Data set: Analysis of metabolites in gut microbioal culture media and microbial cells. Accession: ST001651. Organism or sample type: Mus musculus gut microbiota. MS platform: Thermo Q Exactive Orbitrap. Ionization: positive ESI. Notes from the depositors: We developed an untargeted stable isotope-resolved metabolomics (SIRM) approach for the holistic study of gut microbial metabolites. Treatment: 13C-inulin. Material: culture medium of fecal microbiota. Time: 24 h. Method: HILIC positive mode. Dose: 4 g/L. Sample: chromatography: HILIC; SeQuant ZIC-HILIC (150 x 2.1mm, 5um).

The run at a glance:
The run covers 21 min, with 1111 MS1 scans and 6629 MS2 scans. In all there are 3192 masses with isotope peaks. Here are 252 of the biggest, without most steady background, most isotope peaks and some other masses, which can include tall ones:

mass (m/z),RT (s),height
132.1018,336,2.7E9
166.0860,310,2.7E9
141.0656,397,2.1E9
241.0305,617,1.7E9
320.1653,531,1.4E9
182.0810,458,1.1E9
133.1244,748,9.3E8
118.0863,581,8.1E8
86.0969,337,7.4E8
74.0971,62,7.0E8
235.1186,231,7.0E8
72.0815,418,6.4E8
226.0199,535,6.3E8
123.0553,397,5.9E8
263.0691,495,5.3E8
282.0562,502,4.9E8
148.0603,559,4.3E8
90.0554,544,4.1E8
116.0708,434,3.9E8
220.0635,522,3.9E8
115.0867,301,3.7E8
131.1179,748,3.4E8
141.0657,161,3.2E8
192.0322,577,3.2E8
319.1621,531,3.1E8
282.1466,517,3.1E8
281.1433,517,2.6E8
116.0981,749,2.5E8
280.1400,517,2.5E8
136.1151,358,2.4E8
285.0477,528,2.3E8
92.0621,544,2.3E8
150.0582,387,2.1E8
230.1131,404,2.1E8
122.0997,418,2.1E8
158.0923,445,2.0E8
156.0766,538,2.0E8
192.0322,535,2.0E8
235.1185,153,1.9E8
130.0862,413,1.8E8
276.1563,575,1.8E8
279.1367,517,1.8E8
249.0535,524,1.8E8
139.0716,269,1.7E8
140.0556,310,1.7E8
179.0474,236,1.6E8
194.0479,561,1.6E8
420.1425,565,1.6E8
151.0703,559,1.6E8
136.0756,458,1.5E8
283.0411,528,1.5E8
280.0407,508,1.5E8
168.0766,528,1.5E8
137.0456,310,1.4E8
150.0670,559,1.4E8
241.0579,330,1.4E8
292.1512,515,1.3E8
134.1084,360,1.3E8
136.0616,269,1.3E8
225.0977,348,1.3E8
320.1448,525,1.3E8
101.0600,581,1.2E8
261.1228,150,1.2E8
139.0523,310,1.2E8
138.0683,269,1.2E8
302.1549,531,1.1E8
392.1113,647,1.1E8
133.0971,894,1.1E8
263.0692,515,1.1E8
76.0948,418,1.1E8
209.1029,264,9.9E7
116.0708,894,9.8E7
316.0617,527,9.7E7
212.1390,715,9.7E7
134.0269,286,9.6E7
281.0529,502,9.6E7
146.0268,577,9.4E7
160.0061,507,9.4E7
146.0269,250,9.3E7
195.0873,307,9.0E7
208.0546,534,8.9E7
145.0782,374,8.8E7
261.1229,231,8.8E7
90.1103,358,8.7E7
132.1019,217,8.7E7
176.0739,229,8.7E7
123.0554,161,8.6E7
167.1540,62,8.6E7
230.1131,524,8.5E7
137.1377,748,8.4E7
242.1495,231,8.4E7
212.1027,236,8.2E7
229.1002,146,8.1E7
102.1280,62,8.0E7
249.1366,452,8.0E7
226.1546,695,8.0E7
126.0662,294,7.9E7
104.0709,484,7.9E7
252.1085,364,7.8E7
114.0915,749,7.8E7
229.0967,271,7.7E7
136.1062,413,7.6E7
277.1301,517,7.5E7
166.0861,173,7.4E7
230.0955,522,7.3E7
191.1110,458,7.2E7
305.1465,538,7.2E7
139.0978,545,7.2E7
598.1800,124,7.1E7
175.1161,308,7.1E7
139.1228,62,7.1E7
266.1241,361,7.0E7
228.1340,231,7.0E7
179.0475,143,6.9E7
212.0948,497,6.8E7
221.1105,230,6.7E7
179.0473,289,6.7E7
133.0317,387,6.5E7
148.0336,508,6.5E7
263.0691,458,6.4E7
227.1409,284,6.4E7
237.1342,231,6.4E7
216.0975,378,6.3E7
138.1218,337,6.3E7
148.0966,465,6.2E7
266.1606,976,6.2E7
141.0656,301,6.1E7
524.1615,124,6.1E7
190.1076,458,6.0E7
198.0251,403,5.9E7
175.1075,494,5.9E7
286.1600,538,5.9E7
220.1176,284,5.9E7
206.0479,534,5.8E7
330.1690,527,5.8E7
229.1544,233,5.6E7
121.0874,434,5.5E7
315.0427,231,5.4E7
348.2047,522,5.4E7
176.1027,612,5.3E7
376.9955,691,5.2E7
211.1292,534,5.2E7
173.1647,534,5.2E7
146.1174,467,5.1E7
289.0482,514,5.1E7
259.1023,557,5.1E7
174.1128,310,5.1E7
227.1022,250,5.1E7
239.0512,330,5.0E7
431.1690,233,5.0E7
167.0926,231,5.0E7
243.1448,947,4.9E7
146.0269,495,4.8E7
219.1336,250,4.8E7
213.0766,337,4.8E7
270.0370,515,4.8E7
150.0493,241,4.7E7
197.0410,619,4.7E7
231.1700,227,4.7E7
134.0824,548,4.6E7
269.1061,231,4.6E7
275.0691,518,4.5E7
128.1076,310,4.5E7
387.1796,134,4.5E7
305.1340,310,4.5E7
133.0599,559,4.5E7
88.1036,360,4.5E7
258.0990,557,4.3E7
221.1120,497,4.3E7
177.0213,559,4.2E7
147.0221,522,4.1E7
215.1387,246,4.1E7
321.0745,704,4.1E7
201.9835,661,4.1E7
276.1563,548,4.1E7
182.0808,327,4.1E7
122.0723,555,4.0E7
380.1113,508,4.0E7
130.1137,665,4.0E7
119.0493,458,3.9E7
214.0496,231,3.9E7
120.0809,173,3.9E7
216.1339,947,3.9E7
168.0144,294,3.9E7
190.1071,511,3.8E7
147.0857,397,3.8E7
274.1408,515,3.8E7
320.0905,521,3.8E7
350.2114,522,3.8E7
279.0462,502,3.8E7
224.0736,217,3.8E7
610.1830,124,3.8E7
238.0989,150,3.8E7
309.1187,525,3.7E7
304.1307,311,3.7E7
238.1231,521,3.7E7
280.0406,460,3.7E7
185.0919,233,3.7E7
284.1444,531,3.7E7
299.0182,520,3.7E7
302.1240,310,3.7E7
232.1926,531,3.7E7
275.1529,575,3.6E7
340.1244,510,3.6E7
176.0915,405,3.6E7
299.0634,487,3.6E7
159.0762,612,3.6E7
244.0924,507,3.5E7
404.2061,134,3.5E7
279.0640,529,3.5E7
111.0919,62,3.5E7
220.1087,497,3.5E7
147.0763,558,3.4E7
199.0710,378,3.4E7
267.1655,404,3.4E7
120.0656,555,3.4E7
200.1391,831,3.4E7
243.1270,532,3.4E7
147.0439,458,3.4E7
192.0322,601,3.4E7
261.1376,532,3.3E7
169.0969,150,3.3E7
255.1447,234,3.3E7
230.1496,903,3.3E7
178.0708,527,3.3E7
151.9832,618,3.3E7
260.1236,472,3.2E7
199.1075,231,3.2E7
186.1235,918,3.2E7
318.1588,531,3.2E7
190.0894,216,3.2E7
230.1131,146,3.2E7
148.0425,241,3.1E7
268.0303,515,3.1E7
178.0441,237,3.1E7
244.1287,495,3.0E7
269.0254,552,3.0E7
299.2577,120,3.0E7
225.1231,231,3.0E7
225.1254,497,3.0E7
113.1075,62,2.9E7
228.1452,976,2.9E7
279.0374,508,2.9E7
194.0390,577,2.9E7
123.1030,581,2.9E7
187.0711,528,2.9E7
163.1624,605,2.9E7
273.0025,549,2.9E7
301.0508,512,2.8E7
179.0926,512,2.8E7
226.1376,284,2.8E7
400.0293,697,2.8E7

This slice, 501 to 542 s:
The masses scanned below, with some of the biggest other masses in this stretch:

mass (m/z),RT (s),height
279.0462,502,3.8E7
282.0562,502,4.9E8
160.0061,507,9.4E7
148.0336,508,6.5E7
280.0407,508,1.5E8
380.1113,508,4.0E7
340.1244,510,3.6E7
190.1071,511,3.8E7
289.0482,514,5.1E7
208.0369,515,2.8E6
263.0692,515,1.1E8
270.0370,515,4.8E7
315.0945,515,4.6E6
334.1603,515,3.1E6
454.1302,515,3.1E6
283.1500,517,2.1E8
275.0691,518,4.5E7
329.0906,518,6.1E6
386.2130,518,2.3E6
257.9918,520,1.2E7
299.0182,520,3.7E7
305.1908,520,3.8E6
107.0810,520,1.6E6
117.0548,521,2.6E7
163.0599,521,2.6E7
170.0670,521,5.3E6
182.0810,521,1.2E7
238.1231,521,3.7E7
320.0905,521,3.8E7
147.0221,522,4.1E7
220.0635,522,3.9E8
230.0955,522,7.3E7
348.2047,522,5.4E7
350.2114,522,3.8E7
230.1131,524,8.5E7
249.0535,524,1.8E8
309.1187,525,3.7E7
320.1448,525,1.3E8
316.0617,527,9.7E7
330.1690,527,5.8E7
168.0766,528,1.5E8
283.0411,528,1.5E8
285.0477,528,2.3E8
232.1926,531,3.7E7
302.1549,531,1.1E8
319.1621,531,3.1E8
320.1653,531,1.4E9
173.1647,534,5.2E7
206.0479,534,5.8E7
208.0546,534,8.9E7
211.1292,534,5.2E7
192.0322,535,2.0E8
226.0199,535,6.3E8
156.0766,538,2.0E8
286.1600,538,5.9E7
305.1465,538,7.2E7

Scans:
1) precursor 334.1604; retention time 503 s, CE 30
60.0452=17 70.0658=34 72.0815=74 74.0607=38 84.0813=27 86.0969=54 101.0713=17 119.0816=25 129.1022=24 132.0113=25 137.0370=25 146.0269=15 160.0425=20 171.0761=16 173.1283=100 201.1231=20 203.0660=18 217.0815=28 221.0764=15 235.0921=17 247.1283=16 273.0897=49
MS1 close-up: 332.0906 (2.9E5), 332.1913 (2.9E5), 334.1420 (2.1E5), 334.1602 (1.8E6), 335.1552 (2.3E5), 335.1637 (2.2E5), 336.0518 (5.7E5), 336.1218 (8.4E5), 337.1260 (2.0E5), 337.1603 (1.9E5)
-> Tentative composition C13H24N3O7+. Confidence 0.58.
Assigned peaks:
- 60.0452 C2H6NO+
- 70.0658 C4H8N+
- 72.0815 C4H10N+
- 74.0607 C3H8NO+
- 84.0813 C5H10N+
- 86.0969 C5H12N+
- 101.0713 C4H9N2O+
- 119.0816 C4H11N2O2+
- 129.1022 C6H13N2O+
- 171.0761 C7H11N2O3+
- 173.1283 C8H17N2O2+
- 201.1231 C9H17N2O3+
- 203.0660 C7H11N2O5+
- 217.0815 C8H13N2O5+
- 221.0764 C7H13N2O6+
- 235.0921 C8H15N2O6+
- 247.1283 C10H19N2O5+
Possible structures for C13H23N3O7 [M+H]+ (probability):
- Ser-Leu-Asp, CC(C)CC(NC(=O)C(N)CO)C(=O)NC(CC(=O)O)C(=O)O: 11%
- Thr-Asp-Val, CC(C)C(NC(=O)C(CC(=O)O)NC(=O)C(N)C(C)O)C(=O)O: 5%
- Thr-Val-Asp, CC(C)C(NC(=O)C(N)C(C)O)C(=O)NC(CC(=O)O)C(=O)O: 4%
- Val-Ser-Glu, CC(C)C(N)C(=O)NC(CO)C(=O)NC(CCC(=O)O)C(=O)O: 3%
- something else: 77%

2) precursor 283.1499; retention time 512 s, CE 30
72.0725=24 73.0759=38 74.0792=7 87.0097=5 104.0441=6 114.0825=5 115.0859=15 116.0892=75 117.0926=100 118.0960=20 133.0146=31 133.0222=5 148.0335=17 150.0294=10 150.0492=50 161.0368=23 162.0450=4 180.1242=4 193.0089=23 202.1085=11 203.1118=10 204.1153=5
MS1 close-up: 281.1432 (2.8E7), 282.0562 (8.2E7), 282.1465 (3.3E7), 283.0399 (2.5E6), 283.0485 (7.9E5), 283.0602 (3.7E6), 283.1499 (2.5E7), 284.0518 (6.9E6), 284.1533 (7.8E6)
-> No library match. Formula: undetermined. By mass alone: 150.0294 C6H4N3O2+, 73.0759 C3H9N2+.

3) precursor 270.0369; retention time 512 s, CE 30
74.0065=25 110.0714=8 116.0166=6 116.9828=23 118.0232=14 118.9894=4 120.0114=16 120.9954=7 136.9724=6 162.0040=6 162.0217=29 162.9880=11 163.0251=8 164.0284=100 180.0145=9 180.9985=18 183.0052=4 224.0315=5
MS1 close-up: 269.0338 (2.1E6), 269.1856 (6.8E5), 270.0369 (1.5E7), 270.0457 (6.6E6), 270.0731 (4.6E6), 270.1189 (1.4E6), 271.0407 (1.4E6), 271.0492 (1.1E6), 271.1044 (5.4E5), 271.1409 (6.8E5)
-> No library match. Formula candidates: C10H12N3O2S2+, score 0.20. By mass alone: 110.0714 C5H8N3+.

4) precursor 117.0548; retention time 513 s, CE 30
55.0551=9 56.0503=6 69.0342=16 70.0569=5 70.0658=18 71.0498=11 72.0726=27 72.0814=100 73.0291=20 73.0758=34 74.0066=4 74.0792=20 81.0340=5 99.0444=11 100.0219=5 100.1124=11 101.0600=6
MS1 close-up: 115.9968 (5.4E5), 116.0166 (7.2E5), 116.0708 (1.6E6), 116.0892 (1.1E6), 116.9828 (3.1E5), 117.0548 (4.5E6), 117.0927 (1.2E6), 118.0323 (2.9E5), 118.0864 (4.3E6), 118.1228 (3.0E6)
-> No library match. Formula: undetermined. Neutral losses: H2O to 99.0444, CH2O2 to 71.0498. By mass alone: 101.0600 C5H9O2+, 99.0444 C5H7O2+, 73.0291 C3H5O2+, 71.0498 C4H7O+, 69.0342 C4H5O+.

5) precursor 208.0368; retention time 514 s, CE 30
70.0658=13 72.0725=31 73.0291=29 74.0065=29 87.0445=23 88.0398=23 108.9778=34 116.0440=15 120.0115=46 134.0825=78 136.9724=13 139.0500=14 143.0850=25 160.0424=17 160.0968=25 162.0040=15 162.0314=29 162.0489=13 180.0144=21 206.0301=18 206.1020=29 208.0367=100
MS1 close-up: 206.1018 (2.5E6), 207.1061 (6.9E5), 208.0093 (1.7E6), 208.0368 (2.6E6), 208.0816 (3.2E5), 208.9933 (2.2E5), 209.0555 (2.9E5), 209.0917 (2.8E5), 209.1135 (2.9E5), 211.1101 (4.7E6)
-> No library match. Formula: undetermined. Neutral losses: CH2O2 to 162.0314. By mass alone: 88.0398 C3H6NO2+, 87.0445 C4H7O2+, 73.0291 C3H5O2+, 70.0658 C4H8N+. Commonly read as 70.0658 (proline immonium), though other structures fit.

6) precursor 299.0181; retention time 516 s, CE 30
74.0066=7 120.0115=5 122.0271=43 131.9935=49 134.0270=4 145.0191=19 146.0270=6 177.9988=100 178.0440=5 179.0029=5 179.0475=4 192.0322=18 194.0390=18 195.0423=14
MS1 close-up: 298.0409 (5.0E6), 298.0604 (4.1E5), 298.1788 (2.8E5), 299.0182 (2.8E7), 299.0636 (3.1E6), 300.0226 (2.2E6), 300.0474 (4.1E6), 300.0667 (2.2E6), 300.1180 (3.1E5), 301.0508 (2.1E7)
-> C8H15N2O4S3+; most likely C8H14N2O4S3 as [M+H]+. No structure assigned. Confidence 0.97. Class: Carboxylic acids and derivatives.
Assigned peaks:
- 74.0066 C2H4NS+
- 120.0115 C3H6NO2S+
- 122.0271 C3H8NO2S+
- 131.9935 C4H6NS2+
- 134.0270 C4H8NO2S+
- 146.0270 C5H8NO2S+
- 177.9988 C5H8NO2S2+
- 192.0322 C6H10NO4S+
Possible structures for C8H14N2O4S3 [M+H]+ (probability):
- NC(CSSCC1NC(C(=O)O)CS1)C(=O)O: 20%
- something else: 80%

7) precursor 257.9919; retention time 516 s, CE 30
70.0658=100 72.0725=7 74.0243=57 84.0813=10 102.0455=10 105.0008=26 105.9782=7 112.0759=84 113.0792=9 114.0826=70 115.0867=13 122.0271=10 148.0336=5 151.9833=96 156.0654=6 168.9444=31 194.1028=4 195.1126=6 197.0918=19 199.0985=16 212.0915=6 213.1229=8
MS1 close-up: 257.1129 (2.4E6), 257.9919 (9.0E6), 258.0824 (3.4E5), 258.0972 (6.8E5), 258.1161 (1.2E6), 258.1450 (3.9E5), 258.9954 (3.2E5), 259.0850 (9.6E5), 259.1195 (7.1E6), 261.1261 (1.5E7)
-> C6H12NO4S3+; most likely C6H11NO4S3 as [M+H]+. No structure assigned. Confidence 0.91. Class: Carboxylic acids and derivatives.
Assigned peaks:
- 70.0658 C4H8N+
- 74.0243 C2H4NO2+
- 84.0813 C5H10N+
- 105.0008 C3H5O2S+
- 105.9782 C2H4NS2+
- 112.0759 C6H10NO+
- 122.0271 C3H8NO2S+
- 151.9833 C3H6NO2S2+
- 168.9444 C3H5O2S3+
Possible structures for C6H11NO4S3 [M+H]+ (probability):
- NC(CSSSCCC(=O)O)C(=O)O (in silico): 13%
- something else: 87%

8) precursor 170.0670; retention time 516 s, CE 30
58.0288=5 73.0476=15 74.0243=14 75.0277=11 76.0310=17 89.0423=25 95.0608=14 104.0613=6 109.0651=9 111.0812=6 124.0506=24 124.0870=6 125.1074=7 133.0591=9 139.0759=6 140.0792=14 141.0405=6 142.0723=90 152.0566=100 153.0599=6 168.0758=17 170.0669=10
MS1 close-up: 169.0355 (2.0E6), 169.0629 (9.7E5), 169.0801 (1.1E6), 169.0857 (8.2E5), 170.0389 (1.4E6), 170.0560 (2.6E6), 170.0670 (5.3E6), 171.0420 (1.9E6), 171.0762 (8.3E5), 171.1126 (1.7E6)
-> C5H8N5O2+; most likely C5H7N5O2 as [M+H]+. No structure assigned. Confidence 0.87.
Assigned peaks:
- 58.0288 C2H4NO+
- 74.0243 C2H4NO2+
- 141.0405 C4H5N4O2+
- 152.0566 C5H6N5O+
- 170.0669 C5H8N5O2+ (precursor)

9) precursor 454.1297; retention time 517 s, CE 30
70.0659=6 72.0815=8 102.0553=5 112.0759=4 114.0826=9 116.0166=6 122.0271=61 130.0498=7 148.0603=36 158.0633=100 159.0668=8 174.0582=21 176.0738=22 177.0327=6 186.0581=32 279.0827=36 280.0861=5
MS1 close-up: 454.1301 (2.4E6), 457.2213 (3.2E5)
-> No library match. Formula: undetermined. By mass alone: 130.0498 C5H8NO3+, 102.0553 C4H8NO2+, 72.0815 C4H10N+.

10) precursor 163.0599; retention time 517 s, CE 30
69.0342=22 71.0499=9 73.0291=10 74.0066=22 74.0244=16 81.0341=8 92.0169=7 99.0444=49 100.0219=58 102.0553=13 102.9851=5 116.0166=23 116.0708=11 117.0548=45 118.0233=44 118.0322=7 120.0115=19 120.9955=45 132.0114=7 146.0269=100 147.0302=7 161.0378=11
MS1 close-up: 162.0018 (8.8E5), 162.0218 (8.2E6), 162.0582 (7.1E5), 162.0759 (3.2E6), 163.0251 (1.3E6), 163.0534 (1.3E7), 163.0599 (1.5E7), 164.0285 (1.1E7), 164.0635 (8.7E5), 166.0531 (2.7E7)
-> Composition C6H11O5+; not identified further. Some main peaks are unassigned, so the spectrum may be mixed. The spectrum may be mixed.

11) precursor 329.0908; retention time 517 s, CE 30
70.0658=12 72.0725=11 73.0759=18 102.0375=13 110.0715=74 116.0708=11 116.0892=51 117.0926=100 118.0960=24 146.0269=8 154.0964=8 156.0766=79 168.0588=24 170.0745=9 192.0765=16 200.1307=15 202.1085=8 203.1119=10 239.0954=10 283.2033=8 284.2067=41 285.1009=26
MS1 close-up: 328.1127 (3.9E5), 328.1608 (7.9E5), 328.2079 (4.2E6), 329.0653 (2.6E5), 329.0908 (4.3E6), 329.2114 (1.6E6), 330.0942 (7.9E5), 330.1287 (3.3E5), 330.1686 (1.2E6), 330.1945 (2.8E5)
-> C12H17N4O5S+; most likely C12H16N4O5S as [M+H]+. No structure assigned. Confidence 0.87. Class: Carboxylic acids and derivatives. A better scan would help confirm this.
Assigned peaks:
- 70.0658 C4H8N+
- 73.0759 C3H9N2+
- 102.0375 C4H8NS+
- 110.0715 C5H8N3+
- 116.0708 C5H10NO2+
- 146.0269 C5H8NO2S+
- 156.0766 C6H10N3O2+
- 168.0588 C7H10N3S+
- 170.0745 C7H12N3S+
- 192.0765 C9H10N3O2+
- 202.1085 C9H16NO4+
- 239.0954 C10H15N4OS+
- 285.1009 C11H17N4O3S+
Possible structures for C12H16N4O5S [M+H]+ (probability):
- O=C(O)C(Cc1cnc[nH]1)NC(=O)C1CSCC(C(=O)O)N1 (in silico): 10%
- something else: 90%

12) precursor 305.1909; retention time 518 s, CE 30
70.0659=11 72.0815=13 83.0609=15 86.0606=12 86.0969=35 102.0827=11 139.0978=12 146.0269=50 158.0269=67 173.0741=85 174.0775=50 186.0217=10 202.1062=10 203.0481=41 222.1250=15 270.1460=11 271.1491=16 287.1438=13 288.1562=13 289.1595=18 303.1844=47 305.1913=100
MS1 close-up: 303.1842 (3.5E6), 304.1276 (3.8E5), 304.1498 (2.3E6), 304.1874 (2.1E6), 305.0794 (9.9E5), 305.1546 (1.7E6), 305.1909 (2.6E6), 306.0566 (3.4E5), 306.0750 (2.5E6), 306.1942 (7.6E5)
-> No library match. Formula: undetermined. By mass alone: 86.0969 C5H12N+, 86.0606 C4H8NO+, 83.0609 C4H7N2+, 72.0815 C4H10N+. Commonly read as 86.0969 (leucine or isoleucine immonium), though other structures fit. The spectrum may be mixed.

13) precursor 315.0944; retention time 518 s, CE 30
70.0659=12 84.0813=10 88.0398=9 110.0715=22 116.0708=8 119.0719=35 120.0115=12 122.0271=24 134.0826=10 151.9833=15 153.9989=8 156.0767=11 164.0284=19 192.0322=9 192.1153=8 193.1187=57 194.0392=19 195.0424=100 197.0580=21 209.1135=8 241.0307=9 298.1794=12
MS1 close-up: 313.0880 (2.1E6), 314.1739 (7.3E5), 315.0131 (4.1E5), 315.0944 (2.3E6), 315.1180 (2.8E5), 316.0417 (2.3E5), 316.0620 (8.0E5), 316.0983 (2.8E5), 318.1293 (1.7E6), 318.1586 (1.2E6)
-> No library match. Formula: undetermined. By mass alone: 156.0767 C6H10N3O2+, 116.0708 C5H10NO2+, 110.0715 C5H8N3+, 88.0398 C3H6NO2+, 84.0813 C5H10N+. Commonly read as 110.0715 (histidine immonium), though other structures fit.

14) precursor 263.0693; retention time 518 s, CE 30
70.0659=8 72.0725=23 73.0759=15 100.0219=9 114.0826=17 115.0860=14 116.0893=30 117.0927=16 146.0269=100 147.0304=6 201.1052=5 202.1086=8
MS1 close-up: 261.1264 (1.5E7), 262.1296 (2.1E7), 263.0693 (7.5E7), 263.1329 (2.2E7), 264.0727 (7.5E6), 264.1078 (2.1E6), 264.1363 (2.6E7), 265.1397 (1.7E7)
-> C9H15N2O5S+; most likely C9H14N2O5S as [M+H]+. No structure assigned. Confidence 0.99. Class: Carboxylic acids and derivatives.
Assigned peaks:
- 70.0659 C4H8N+
- 73.0759 C3H9N2+
- 100.0219 C4H6NS+
- 115.0860 C5H11N2O+
- 146.0269 C5H8NO2S+

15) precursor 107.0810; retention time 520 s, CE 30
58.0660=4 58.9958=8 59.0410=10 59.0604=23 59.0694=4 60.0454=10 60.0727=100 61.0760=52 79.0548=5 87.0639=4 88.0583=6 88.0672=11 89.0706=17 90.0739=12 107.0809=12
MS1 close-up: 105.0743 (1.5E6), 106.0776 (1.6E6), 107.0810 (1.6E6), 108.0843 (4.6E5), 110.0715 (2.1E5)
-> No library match. Formula: undetermined. Neutral losses: H2O to 89.0706, CH2O2 to 61.0760. By mass alone: 89.0706 C3H9N2O+, 61.0760 C2H9N2+, 59.0604 C2H7N2+.

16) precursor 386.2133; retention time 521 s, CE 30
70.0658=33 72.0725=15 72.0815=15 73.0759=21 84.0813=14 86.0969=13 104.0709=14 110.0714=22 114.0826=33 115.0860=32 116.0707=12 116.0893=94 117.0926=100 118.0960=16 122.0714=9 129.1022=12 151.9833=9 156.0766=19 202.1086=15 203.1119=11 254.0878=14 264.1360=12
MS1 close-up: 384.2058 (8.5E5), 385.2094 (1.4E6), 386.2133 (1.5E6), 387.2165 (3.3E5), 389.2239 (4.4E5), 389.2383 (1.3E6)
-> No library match. Formula: undetermined. By mass alone: 156.0766 C6H10N3O2+, 129.1022 C6H13N2O+, 122.0714 C6H8N3+, 116.0707 C5H10NO2+, 110.0714 C5H8N3+, 104.0709 C4H10NO2+, 86.0969 C5H12N+, 84.0813 C5H10N+, 73.0759 C3H9N2+, 72.0815 C4H10N+, 70.0658 C4H8N+. Commonly read as 110.0714 (histidine immonium), 70.0658 (proline immonium), though other structures fit.

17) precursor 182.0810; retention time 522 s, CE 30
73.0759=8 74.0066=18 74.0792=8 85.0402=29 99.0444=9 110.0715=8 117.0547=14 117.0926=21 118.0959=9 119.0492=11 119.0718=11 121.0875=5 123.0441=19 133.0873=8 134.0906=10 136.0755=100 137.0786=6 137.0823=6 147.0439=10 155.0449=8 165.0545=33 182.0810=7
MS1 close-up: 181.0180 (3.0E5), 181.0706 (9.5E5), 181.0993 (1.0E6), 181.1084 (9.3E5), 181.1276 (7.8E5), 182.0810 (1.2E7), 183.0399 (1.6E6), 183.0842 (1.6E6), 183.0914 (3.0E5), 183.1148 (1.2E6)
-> C9H12NO3+; most likely C9H11NO3 as [M+H]+. No structure assigned. Confidence 0.90.
Assigned peaks:
- 99.0444 C5H7O2+
- 117.0547 C5H9O3+
- 119.0492 C8H7O+
- 123.0441 C7H7O2+
- 136.0755 C8H10NO+
- 147.0439 C9H7O2+
- 165.0545 C9H9O3+
- 182.0810 C9H12NO3+ (precursor)
Possible structures for C9H11NO3 [M+H]+ (probability):
- Tyrosine, NC(Cc1ccc(O)cc1)C(=O)O: 34%
- o-Tyrosine, NC(Cc1ccccc1O)C(=O)O: 8%
- 3-Hydroxyphenylalanine, NC(Cc1cccc(O)c1)C(=O)O: 6%
- something else: 52%

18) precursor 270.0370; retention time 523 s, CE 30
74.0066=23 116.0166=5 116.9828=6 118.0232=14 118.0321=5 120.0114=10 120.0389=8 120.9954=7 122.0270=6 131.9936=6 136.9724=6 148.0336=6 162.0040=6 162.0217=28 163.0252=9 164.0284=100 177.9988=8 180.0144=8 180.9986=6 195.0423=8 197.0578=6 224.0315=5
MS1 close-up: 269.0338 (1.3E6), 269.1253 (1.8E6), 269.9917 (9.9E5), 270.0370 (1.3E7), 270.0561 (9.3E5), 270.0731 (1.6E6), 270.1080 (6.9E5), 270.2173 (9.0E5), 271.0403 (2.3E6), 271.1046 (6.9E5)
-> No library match. Formula candidates: C10H12N3O2S2+, score 0.17.

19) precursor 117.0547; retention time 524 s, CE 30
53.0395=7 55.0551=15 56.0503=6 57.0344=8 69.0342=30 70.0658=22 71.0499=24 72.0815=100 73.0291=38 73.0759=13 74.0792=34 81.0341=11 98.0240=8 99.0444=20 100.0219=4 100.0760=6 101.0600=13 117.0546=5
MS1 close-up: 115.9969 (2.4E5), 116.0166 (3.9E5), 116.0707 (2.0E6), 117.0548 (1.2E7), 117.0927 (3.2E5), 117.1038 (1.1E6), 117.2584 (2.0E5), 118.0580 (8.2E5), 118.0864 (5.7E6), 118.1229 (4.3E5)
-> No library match. Formula: undetermined. Neutral losses: H2O to 99.0444, 2 H2O to 81.0341, CH2O2 to 71.0499. By mass alone: 101.0600 C5H9O2+, 99.0444 C5H7O2+, 73.0291 C3H5O2+, 71.0499 C4H7O+.

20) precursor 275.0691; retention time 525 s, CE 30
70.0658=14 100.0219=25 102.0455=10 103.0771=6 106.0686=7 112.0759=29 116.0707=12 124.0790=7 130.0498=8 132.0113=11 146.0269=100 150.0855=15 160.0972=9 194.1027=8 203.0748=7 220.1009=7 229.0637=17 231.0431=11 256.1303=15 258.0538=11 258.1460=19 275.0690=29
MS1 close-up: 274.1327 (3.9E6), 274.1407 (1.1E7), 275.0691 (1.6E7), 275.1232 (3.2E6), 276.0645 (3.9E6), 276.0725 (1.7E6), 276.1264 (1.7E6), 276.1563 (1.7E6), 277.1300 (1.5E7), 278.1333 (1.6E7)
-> Tentative composition C10H15N2O5S+. Confidence 0.80. Class: Carboxylic acids and derivatives.
Assigned peaks:
- 70.0658 C4H8N+
- 100.0219 C4H6NS+
- 106.0686 C4H12NS+
- 112.0759 C6H10NO+
- 116.0707 C5H10NO2+
- 130.0498 C5H8NO3+
- 132.0113 C4H6NO2S+
- 146.0269 C5H8NO2S+
- 160.0972 C7H14NO3+
- 229.0637 C9H13N2O3S+
- 231.0431 C8H11N2O4S+
- 275.0690 C10H15N2O5S+ (precursor)

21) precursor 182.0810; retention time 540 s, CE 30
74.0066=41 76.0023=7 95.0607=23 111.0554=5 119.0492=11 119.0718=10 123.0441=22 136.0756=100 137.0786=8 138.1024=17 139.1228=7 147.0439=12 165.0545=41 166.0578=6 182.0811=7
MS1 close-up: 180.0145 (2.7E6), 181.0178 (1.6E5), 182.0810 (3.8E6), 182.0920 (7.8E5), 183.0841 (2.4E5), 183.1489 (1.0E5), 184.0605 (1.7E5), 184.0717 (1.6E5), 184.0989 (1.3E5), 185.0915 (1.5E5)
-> [M+H]+ of C9H11NO3, probably Tyrosine, NC(Cc1ccc(O)cc1)C(=O)O. Confidence 0.79. Class: Carboxylic acids and derivatives. A better scan would help confirm this.
Assigned peaks:
- 76.0023 CH2NO3+
- 119.0492 C8H7O+
- 123.0441 C7H7O2+
- 136.0756 C8H10NO+ tyrosine immonium
- 147.0439 C9H7O2+
- 165.0545 C9H9O3+
- 182.0811 C9H12NO3+ (precursor)
Possible structures for C9H11NO3 [M+H]+ (probability):
- Tyrosine, NC(Cc1ccc(O)cc1)C(=O)O: 79%
- something else: 21%

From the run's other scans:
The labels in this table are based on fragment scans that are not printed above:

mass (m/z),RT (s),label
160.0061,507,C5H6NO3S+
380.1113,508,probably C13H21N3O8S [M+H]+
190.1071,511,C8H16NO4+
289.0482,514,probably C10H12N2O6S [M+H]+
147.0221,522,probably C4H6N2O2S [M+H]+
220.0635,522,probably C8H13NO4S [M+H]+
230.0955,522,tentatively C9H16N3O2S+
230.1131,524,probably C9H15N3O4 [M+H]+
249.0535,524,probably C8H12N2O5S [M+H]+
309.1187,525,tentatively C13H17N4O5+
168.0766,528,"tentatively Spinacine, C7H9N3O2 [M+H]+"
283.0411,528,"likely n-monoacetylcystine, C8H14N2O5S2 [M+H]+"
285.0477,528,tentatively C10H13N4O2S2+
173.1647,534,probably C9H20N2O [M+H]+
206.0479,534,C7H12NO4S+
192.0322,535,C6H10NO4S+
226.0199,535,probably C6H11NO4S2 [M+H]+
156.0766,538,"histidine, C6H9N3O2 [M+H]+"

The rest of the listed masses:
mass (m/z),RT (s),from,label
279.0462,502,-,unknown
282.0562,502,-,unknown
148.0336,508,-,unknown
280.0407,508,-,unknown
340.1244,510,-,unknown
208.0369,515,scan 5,unknown
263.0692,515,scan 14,probably C9H14N2O5S [M+H]+
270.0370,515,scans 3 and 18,unknown
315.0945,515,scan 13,unknown
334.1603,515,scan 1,tentatively C13H24N3O7+
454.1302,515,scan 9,unknown
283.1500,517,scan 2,unknown
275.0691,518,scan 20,tentatively C10H15N2O5S+
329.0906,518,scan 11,probably C12H16N4O5S [M+H]+
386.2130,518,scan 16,unknown
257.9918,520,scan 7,probably C6H11NO4S3 [M+H]+
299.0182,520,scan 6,probably C8H14N2O4S3 [M+H]+
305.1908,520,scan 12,unknown
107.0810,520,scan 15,unknown
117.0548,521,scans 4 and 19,unknown
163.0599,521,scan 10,probably C6H11O5+ (the spectrum may be mixed)
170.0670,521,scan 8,probably C5H7N5O2 [M+H]+
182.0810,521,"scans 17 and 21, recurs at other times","likely Tyrosine, C9H11NO3 [M+H]+ (perhaps background, or a peak's tail)"
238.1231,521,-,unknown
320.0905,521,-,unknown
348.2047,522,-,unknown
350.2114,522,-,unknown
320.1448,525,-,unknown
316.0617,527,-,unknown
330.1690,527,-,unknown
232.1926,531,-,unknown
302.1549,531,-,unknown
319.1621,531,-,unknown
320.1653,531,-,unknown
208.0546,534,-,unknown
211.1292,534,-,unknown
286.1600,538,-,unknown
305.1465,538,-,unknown